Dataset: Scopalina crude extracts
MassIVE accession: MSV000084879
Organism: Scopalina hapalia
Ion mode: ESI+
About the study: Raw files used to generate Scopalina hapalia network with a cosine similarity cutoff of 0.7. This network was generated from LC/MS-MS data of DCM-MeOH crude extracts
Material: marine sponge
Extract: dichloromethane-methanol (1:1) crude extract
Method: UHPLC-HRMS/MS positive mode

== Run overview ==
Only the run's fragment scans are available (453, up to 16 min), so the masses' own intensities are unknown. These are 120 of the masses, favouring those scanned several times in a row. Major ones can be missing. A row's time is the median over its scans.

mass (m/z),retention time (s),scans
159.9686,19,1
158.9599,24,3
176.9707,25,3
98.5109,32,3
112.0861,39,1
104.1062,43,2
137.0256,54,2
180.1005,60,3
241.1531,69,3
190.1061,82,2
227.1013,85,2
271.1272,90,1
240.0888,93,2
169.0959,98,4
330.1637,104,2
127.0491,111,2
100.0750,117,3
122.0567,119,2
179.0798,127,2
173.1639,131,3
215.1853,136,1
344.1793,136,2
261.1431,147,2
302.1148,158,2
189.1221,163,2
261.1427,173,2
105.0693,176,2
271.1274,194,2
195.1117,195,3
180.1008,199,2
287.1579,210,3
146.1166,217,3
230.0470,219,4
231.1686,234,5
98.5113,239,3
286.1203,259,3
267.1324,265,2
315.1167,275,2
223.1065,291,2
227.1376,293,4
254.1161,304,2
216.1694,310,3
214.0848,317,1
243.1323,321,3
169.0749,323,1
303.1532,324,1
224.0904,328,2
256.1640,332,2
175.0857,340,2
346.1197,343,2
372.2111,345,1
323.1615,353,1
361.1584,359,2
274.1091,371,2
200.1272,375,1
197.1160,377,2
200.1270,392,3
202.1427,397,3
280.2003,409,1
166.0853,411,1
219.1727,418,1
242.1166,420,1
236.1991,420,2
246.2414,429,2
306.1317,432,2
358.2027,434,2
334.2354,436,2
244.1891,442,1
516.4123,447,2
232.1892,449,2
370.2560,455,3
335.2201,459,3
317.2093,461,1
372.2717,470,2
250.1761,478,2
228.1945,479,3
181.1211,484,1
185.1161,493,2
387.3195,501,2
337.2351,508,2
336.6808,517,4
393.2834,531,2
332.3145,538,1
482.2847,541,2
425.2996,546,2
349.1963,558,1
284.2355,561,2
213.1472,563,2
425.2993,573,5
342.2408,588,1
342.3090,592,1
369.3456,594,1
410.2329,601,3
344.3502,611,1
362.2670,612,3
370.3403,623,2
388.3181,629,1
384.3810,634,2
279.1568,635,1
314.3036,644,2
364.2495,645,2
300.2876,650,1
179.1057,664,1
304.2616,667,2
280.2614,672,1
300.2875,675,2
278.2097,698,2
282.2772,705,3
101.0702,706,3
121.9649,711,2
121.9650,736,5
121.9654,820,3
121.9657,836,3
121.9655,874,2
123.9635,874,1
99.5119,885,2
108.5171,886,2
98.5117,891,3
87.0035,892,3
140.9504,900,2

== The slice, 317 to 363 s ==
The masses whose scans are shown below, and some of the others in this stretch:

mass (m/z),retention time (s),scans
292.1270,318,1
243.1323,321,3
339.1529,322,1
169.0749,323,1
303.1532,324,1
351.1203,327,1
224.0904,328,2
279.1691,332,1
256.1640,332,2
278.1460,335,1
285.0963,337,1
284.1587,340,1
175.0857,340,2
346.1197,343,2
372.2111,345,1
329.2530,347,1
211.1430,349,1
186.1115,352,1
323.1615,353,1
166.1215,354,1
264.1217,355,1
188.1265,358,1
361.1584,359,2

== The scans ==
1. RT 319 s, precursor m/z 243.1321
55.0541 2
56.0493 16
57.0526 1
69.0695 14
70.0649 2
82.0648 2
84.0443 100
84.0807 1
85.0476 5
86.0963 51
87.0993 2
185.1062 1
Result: Ion C11H19N2O4+, likely [M+H]+ of C11H18N2O4; structure open. Estimated probability 0.70. Class: Carboxylic acids and derivatives.
Chance of each structure: 0.16 Pyroglutamylleucine, CC(C)CC(NC(=O)C1CCC(=O)N1)C(=O)O as [M+H]+ | 0.04 CC(C)CC1NC(=O)C(CCC(=O)O)NC1=O as [M+H]+ | 0.03 Glu-Leu, CC(C)CC(NC(=O)C(N)CCC(=O)O)C(=O)O as [M+H-H2O]+ | 0.77 other
Assigned peaks: 86.0963 = C5H12N+ | 84.0443 = C4H6NO+ | 69.0695 = C5H9+ | 56.0493 = C3H6N+

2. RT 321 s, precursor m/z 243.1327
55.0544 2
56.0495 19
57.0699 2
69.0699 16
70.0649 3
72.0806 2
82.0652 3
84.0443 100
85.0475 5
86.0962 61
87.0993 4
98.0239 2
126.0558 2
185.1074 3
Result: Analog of Pro-ile (CCC(C)C(NC(=O)C1CCCN1)C(=O)O); mass difference +13.9793, +O -H2. Formula C11H18N2O4, [M+H]+. Most simply CH2 oxidized to a carbonyl, position undetermined. Treat the relationship as a lead only.
Assigned peaks: 98.0239 = C4H4NO2+ | 86.0962 = C5H12N+ | 84.0443 = C4H6NO+ | 72.0806 = C4H10N+ | 70.0649 = C4H8N+ | 69.0699 = C5H9+ | 55.0544 = C4H7+

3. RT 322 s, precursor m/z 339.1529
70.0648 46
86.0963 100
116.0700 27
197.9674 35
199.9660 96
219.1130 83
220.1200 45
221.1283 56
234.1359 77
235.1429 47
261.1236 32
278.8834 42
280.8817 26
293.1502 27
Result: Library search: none. Formula: undetermined. Precursor loses CH2O2 to 293.1502. Fragments with one fitting formula: 116.0700 C5H10NO2+, 86.0963 C5H12N+, 70.0648 C4H8N+. Commonly read as 86.0963 (leucine or isoleucine immonium), 70.0648 (proline immonium), though other structures fit.

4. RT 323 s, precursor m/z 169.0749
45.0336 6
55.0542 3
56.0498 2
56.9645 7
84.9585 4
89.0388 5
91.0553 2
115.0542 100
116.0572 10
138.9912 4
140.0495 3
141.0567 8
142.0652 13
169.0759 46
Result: [M+H]+ of C11H8N2; best candidate, uncertain: Norharman, c1ccc2c(c1)[nH]c1cnccc12. Estimated probability 0.57. Class: Indoles and derivatives.
Chance of each structure for C11H8N2 [M+H]+: 0.57 Norharman, c1ccc2c(c1)[nH]c1cnccc12 | 0.05 5-Carboline, c1ccc2c(c1)[nH]c1ccncc12 | 0.38 other
Assigned peaks: 169.0759 = C11H9N2+ precursor | 142.0652 = C10H8N+ (HCN lost) | 115.0542 = C9H7+ (C2H2N2 lost) | 89.0388 = C7H5+ (C4H4N2 lost)

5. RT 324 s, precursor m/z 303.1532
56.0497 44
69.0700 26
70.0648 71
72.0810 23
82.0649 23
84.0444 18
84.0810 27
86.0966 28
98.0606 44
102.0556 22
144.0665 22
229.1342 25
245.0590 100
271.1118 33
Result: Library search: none. Formula: undetermined. Fragments with one fitting formula: 102.0556 C4H8NO2+, 98.0606 C5H8NO+, 86.0966 C5H12N+, 84.0810 C5H10N+, 84.0444 C4H6NO+, 82.0649 C5H8N+, 72.0810 C4H10N+, 70.0648 C4H8N+, 69.0700 C5H9+, 56.0497 C3H6N+. Commonly read as 86.0966 (leucine or isoleucine immonium), 84.0810 (lysine or pipecolate immonium), 84.0444 (glutamate or glutamine fragment), though other structures fit.

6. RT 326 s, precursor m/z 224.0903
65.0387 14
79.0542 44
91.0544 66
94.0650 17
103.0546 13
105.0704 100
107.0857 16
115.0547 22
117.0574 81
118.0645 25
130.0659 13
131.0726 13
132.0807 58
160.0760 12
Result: Level 3: related to the [M+H]+ ion of Dimethachlor OXA, COCCN(C(=O)C(=O)O)c1c(C)cccc1C, with -C2H4 (-28.0313 Da). So [M+H]+ of C11H13NO4. The scaffold is a hypothesis.
Assigned peaks: 132.0807 = C9H10N+ (C2H4O4 lost) | 131.0726 = C9H9N+• | 130.0659 = C9H8N+ (C2H6O4 lost) | 118.0645 = C8H8N+ | 117.0574 = C8H7N+• | 115.0547 = C9H7+ | 107.0857 = C8H11+ | 105.0704 = C8H9+ | 103.0546 = C8H7+ | 91.0544 = C7H7+ | 79.0542 = C6H7+ | 65.0387 = C5H5+

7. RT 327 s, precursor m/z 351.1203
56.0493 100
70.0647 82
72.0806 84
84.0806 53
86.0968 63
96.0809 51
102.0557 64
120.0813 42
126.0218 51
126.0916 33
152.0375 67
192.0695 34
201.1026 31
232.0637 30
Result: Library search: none. Candidate ion formulas, none certain: C13H23N2O7S+ 0.10. Fragments with one fitting formula: 126.0916 C7H12NO+, 120.0813 C8H10N+, 102.0557 C4H8NO2+, 96.0809 C6H10N+, 86.0968 C5H12N+, 84.0806 C5H10N+, 72.0806 C4H10N+, 70.0647 C4H8N+, 56.0493 C3H6N+. Commonly read as 120.0813 (phenylalanine immonium), 86.0968 (leucine or isoleucine immonium), 84.0806 (lysine or pipecolate immonium), though other structures fit.

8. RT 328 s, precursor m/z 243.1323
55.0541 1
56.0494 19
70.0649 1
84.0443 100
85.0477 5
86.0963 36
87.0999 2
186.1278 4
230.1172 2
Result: Best ion formula, uncertain: C11H19N2O4+. Estimated probability 0.81. Class: Carboxylic acids and derivatives.
Chance of each structure: 0.15 Pyroglutamylleucine, CC(C)CC(NC(=O)C1CCC(=O)N1)C(=O)O as [M+H]+ | 0.04 CC(C)CC1NC(=O)C(CCC(=O)O)NC1=O as [M+H]+ | 0.03 Glu-Leu, CC(C)CC(NC(=O)C(N)CCC(=O)O)C(=O)O as [M+H-H2O]+ | 0.78 other
Assigned peaks: 86.0963 = C5H12N+ | 84.0443 = C4H6NO+ | 56.0494 = C3H6N+

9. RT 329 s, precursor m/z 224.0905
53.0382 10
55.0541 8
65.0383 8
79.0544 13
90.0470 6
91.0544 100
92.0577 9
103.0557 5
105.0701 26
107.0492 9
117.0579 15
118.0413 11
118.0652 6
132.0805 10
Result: Ion C11H14NO4+, likely [M+H]+ of C11H13NO4; structure open. Estimated probability 0.81.
Assigned peaks: 132.0805 = C9H10N+ (C2H4O4 lost) | 118.0652 = C8H8N+ | 118.0413 = C8H6O+• | 117.0579 = C8H7N+• | 107.0492 = C7H7O+ | 105.0701 = C8H9+ | 91.0544 = C7H7+ | 79.0544 = C6H7+ | 65.0383 = C5H5+ | 55.0541 = C4H7+ | 53.0382 = C4H5+

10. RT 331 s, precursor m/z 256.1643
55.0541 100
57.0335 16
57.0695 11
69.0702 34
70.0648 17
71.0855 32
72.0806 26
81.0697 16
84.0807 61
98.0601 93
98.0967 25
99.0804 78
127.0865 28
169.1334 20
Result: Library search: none. Candidate ion formulas, none certain: C12H22N3O3+ 0.45. Fragments with one fitting formula: 98.0967 C6H12N+, 84.0807 C5H10N+, 81.0697 C6H9+, 72.0806 C4H10N+, 71.0855 C5H11+, 70.0648 C4H8N+, 69.0702 C5H9+, 57.0695 C4H9+, 57.0335 C3H5O+, 55.0541 C4H7+. Commonly read as 84.0807 (lysine or pipecolate immonium), 70.0648 (proline immonium), though other structures fit.

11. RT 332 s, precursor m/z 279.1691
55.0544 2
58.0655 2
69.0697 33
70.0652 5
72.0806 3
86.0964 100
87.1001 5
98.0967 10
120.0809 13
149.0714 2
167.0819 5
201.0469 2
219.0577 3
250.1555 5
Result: [M+H]+ of C15H22N2O3; probably H-Ile-Phe, CCC(C)C(N)C(=O)NC(Cc1ccccc1)C(=O)O or a near isomer. Estimated probability 0.72. Class: Carboxylic acids and derivatives.
Assigned peaks: 167.0819 = C8H11N2O2+ | 120.0809 = C8H10N+ | 98.0967 = C6H12N+ | 86.0964 = C5H12N+ | 70.0652 = C4H8N+ | 69.0697 = C5H9+

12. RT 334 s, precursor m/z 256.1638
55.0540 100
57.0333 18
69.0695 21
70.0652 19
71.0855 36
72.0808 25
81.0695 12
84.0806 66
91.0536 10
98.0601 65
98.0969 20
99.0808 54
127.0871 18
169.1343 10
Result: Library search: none. Candidate ion formulas, none certain: C12H22N3O3+ 0.72. The first would be C12H21N3O3 as [M+H]+. Assuming C12H22N3O3+: assigned ions: 169.1343 C9H17N2O+, 127.0871 C6H11N2O+, 99.0808 C6H11O+, 98.0969 C6H12N+, 98.0601 C5H8NO+, 91.0536 C7H7+, 84.0806 C5H10N+, 81.0695 C6H9+, 72.0808 C4H10N+, 71.0855 C5H11+, 70.0652 C4H8N+, 69.0695 C5H9+, 57.0333 C3H5O+, 55.0540 C4H7+.

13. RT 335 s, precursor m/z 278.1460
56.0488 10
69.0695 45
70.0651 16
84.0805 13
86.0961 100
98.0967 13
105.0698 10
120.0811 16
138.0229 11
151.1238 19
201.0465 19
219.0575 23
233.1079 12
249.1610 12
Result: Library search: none. Formula: undetermined. Fragments with one fitting formula: 151.1238 C9H15N2+, 120.0811 C8H10N+, 105.0698 C8H9+, 98.0967 C6H12N+, 86.0961 C5H12N+, 84.0805 C5H10N+, 70.0651 C4H8N+, 69.0695 C5H9+, 56.0488 C3H6N+. Commonly read as 120.0811 (phenylalanine immonium), 86.0961 (leucine or isoleucine immonium), 70.0651 (proline immonium), though other structures fit.

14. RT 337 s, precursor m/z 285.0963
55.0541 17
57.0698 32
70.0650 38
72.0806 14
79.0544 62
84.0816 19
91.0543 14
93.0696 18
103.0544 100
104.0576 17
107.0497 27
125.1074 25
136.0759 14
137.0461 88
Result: Best ion formula, uncertain: C14H13N4O3+. Estimated probability 0.77.
Assigned peaks: 137.0461 = C5H5N4O+ | 136.0759 = C8H10NO+ | 107.0497 = C7H7O+ | 103.0544 = C8H7+ | 93.0696 = C7H9+ | 91.0543 = C7H7+ | 79.0544 = C6H7+ | 70.0650 = C4H8N+ | 55.0541 = C4H7+

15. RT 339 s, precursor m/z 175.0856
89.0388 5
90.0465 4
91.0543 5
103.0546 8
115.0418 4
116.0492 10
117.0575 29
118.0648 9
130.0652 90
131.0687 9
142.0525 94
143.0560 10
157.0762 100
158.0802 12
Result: Ion C10H11N2O+, likely [M+H]+ of C10H10N2O; structure open. Estimated probability 0.98.
Chance of each structure for C10H10N2O [M+H]+: 0.35 N-[(1-methylindol-3-yl)methylidene]hydroxylamine, Cn1cc(C=NO)c2ccccc21 | 0.65 other
Assigned peaks: 157.0762 = C10H9N2+ (H2O lost) | 142.0525 = C9H6N2+• | 130.0652 = C9H8N+ (CH3NO lost) | 118.0648 = C8H8N+ (C2H3NO lost) | 117.0575 = C8H7N+• | 116.0492 = C8H6N+ (C2H5NO lost) | 103.0546 = C8H7+ (C2H4N2O lost) | 91.0543 = C7H7+ (C3H4N2O lost) | 89.0388 = C7H5+ (C3H6N2O lost)

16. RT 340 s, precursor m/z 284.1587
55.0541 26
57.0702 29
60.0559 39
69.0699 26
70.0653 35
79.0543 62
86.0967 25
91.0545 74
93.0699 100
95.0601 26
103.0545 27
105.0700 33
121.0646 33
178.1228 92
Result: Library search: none. Candidate ion formulas, none certain: C13H22N3O4+ 0.62. The first would be C13H21N3O4 as [M+H]+. Assuming C13H22N3O4+: fragment formulas: 178.1228 C11H16NO+, 121.0646 C8H9O+, 105.0700 C8H9+, 103.0545 C8H7+, 95.0601 C5H7N2+, 93.0699 C7H9+, 91.0545 C7H7+, 86.0967 C5H12N+, 79.0543 C6H7+, 70.0653 C4H8N+, 69.0699 C5H9+, 57.0702 C4H9+, 55.0541 C4H7+.

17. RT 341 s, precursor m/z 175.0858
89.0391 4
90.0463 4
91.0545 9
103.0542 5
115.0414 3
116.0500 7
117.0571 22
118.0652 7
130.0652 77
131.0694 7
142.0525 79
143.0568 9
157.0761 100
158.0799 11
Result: Ion C10H11N2O+, likely [M+H]+ of C10H10N2O; structure open. Estimated probability 0.98.
Chance of each structure for C10H10N2O [M+H]+: 0.35 N-[(1-methylindol-3-yl)methylidene]hydroxylamine, Cn1cc(C=NO)c2ccccc21 | 0.65 other
Assigned peaks: 157.0761 = C10H9N2+ (H2O lost) | 142.0525 = C9H6N2+• | 130.0652 = C9H8N+ (CH3NO lost) | 118.0652 = C8H8N+ (C2H3NO lost) | 117.0571 = C8H7N+• | 116.0500 = C8H6N+ (C2H5NO lost) | 103.0542 = C8H7+ (C2H4N2O lost) | 91.0545 = C7H7+ (C3H4N2O lost) | 89.0391 = C7H5+ (C3H6N2O lost)

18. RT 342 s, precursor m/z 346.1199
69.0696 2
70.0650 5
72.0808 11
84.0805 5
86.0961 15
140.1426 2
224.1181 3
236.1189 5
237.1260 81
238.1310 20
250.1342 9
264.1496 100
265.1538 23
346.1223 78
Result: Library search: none. Candidate ion formulas, none certain: C17H20N3O3S+ 0.85. The first would be C17H19N3O3S as [M+H]+. Assuming C17H20N3O3S+: fragment formulas: 264.1496 C17H18N3+, 250.1342 C16H16N3+, 236.1189 C15H14N3+, 86.0961 C5H12N+, 84.0805 C5H10N+, 72.0808 C4H10N+, 70.0650 C4H8N+.

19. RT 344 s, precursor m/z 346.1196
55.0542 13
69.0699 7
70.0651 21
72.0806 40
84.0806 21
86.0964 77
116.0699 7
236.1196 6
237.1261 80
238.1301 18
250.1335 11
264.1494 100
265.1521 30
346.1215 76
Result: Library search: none. Candidate ion formulas, none certain: C17H20N3O3S+ 0.85. The first would be C17H19N3O3S as [M+H]+. Assuming C17H20N3O3S+: assigned product ions: 264.1494 C17H18N3+, 250.1335 C16H16N3+, 236.1196 C15H14N3+, 116.0699 C5H10NO2+, 86.0964 C5H12N+, 84.0806 C5H10N+, 72.0806 C4H10N+, 70.0651 C4H8N+, 69.0699 C5H9+, 55.0542 C4H7+.

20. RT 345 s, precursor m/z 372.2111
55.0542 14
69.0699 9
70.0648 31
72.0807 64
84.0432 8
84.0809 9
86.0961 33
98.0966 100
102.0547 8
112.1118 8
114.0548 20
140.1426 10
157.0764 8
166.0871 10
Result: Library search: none. Candidate ion formulas, none certain: C17H30N3O6+ 0.38. Fragments with one fitting formula: 166.0871 C9H12NO2+, 140.1426 C9H18N+, 114.0548 C5H8NO2+, 112.1118 C7H14N+, 102.0547 C4H8NO2+, 98.0966 C6H12N+, 86.0961 C5H12N+, 84.0809 C5H10N+, 72.0807 C4H10N+, 70.0648 C4H8N+, 69.0699 C5H9+, 55.0542 C4H7+. Commonly read as 86.0961 (leucine or isoleucine immonium), 70.0648 (proline immonium), though other structures fit.

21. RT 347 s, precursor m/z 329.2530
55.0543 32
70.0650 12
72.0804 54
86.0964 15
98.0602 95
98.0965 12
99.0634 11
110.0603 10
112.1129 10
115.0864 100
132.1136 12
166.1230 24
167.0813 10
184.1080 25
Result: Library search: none. Candidate ion formulas, none certain: C16H33N4O3+ 0.44. Fragments with one fitting formula: 132.1136 C5H14N3O+, 115.0864 C5H11N2O+, 112.1129 C7H14N+, 110.0603 C6H8NO+, 98.0965 C6H12N+, 86.0964 C5H12N+, 72.0804 C4H10N+, 70.0650 C4H8N+, 55.0543 C4H7+. Commonly read as 86.0964 (leucine or isoleucine immonium), though other structures fit.

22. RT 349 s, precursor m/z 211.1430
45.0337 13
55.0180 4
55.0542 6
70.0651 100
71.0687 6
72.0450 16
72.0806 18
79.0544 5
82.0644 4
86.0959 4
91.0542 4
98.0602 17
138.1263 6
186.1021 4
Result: Formula C11H18N2O2, ion [M+H]+. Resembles Cyclo(proline-leucine) (CC(C)CC1NC(=O)C2CCCN2C1=O) but not peak for peak; possibly an isomer. (Carboxylic acids and derivatives).
Assigned peaks: 98.0602 = C5H8NO+ | 86.0959 = C5H12N+ | 82.0644 = C5H8N+ | 72.0450 = C3H6NO+ | 70.0651 = C4H8N+ | 55.0542 = C4H7+ | 45.0337 = C2H5O+

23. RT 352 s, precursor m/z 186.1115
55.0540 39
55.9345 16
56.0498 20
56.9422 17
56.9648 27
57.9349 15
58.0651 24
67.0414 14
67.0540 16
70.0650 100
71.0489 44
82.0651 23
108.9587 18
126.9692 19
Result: Ion C9H16NO3+, likely [M+H]+ of C9H15NO3; structure open. Estimated probability 0.78.
Assigned peaks: 82.0651 = C5H8N+ | 71.0489 = C4H7O+ | 70.0650 = C4H8N+ | 67.0540 = C5H7+ | 58.0651 = C3H8N+ | 56.0498 = C3H6N+ | 55.0540 = C4H7+

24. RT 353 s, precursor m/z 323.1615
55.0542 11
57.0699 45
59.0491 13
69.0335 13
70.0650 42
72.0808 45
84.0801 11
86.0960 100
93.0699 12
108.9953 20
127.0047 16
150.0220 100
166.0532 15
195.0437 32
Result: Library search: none. Candidate ion formulas, none certain: C13H27N2O5S+ 0.23. Fragments with one fitting formula: 93.0699 C7H9+, 86.0960 C5H12N+, 84.0801 C5H10N+, 72.0808 C4H10N+, 70.0650 C4H8N+, 59.0491 C3H7O+, 57.0699 C4H9+, 55.0542 C4H7+. Commonly read as 86.0960 (leucine or isoleucine immonium), 70.0650 (proline immonium), though other structures fit.

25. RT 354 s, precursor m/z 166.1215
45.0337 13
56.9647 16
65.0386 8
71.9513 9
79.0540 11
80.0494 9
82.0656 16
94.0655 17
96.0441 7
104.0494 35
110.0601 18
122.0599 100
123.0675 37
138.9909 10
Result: Ion formula C10H16NO+; adduct and structure open. Estimated probability 0.99.
Assigned peaks: 123.0675 = C7H9NO+• | 122.0599 = C7H8NO+ (C3H8 lost) | 110.0601 = C6H8NO+ (C4H8 lost) | 104.0494 = C7H6N+ | 96.0441 = C5H6NO+ (C5H10 lost) | 94.0655 = C6H8N+ (C4H8O lost) | 82.0656 = C5H8N+ (C5H8O lost) | 80.0494 = C5H6N+ (C5H10O lost) | 79.0540 = C6H7+ (C4H9NO lost) | 65.0386 = C5H5+ | 45.0337 = C2H5O+

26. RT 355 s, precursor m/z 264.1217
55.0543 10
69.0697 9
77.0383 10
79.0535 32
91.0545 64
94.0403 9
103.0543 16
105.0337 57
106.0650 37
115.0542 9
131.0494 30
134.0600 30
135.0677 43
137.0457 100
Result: Best ion formula, uncertain: C14H18NO4+. Estimated probability 0.55.
Assigned peaks: 135.0677 = C8H9NO+• | 134.0600 = C8H8NO+ | 131.0494 = C9H7O+ | 115.0542 = C9H7+ | 106.0650 = C7H8N+ | 105.0337 = C7H5O+ | 103.0543 = C8H7+ | 91.0545 = C7H7+ | 79.0535 = C6H7+ | 77.0383 = C6H5+ | 69.0697 = C5H9+ | 55.0543 = C4H7+

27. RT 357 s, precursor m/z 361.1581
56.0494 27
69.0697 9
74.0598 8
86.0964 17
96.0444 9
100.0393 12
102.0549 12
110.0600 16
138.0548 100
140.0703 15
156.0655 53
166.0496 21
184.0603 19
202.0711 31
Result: Best ion formula, uncertain: C15H25N2O8+. Estimated probability 0.61.
Assigned peaks: 202.0711 = C8H12NO5+ | 184.0603 = C8H10NO4+ | 166.0496 = C8H8NO3+ | 156.0655 = C7H10NO3+ | 140.0703 = C7H10NO2+ | 138.0548 = C7H8NO2+ | 110.0600 = C6H8NO+ | 102.0549 = C4H8NO2+ | 100.0393 = C4H6NO2+ | 96.0444 = C5H6NO+ | 86.0964 = C5H12N+ | 74.0598 = C3H8NO+ | 69.0697 = C5H9+ | 56.0494 = C3H6N+

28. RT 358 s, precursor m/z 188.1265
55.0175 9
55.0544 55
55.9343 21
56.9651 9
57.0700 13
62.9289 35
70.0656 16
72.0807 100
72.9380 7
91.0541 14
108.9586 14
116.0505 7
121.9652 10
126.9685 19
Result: Ion C9H18NO3+, likely [M+H]+ of C9H17NO3; structure open. Estimated probability 0.85.
Assigned peaks: 91.0541 = C7H7+ | 72.0807 = C4H10N+ | 70.0656 = C4H8N+ | 57.0700 = C4H9+ | 55.0544 = C4H7+ | 55.0175 = C3H3O+

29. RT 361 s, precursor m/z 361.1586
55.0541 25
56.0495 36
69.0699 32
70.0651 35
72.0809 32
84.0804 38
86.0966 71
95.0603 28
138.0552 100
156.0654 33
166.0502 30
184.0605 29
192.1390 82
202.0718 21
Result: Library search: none. Candidate ion formulas, none certain: C15H25N2O8+ 0.35. Fragments with one fitting formula: 138.0552 C7H8NO2+, 95.0603 C5H7N2+, 86.0966 C5H12N+, 84.0804 C5H10N+, 72.0809 C4H10N+, 70.0651 C4H8N+, 69.0699 C5H9+, 56.0495 C3H6N+, 55.0541 C4H7+. Commonly read as 86.0966 (leucine or isoleucine immonium), 84.0804 (lysine or pipecolate immonium), 70.0651 (proline immonium), though other structures fit.

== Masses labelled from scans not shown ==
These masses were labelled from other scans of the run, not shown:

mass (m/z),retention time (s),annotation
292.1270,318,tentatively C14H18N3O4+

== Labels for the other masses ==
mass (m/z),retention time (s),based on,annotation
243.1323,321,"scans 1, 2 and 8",probably C11H18N2O4 [M+H]+
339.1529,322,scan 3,unlabelled
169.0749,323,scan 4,"tentatively Norharman, C11H8N2 [M+H]+"
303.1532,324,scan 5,unlabelled
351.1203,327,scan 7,unlabelled
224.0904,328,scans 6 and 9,probably C11H13NO4 [M+H]+
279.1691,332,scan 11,"likely H-Ile-Phe or an isomer, C15H22N2O3 [M+H]+"
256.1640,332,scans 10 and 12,unlabelled
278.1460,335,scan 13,unlabelled
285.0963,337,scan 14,tentatively C14H13N4O3+
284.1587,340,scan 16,unlabelled
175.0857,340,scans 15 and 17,probably C10H10N2O [M+H]+
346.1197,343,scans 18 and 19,unlabelled
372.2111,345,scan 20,unlabelled
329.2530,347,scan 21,unlabelled
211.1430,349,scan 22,"tentatively Cyclo(proline-leucine) or an isomer, C11H18N2O2 [M+H]+"
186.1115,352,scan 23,probably C9H15NO3 [M+H]+
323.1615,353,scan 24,unlabelled
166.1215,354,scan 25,C10H16NO+
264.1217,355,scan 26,tentatively C14H18NO4+
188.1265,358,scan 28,probably C9H17NO3 [M+H]+
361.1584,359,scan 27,tentatively C15H25N2O8+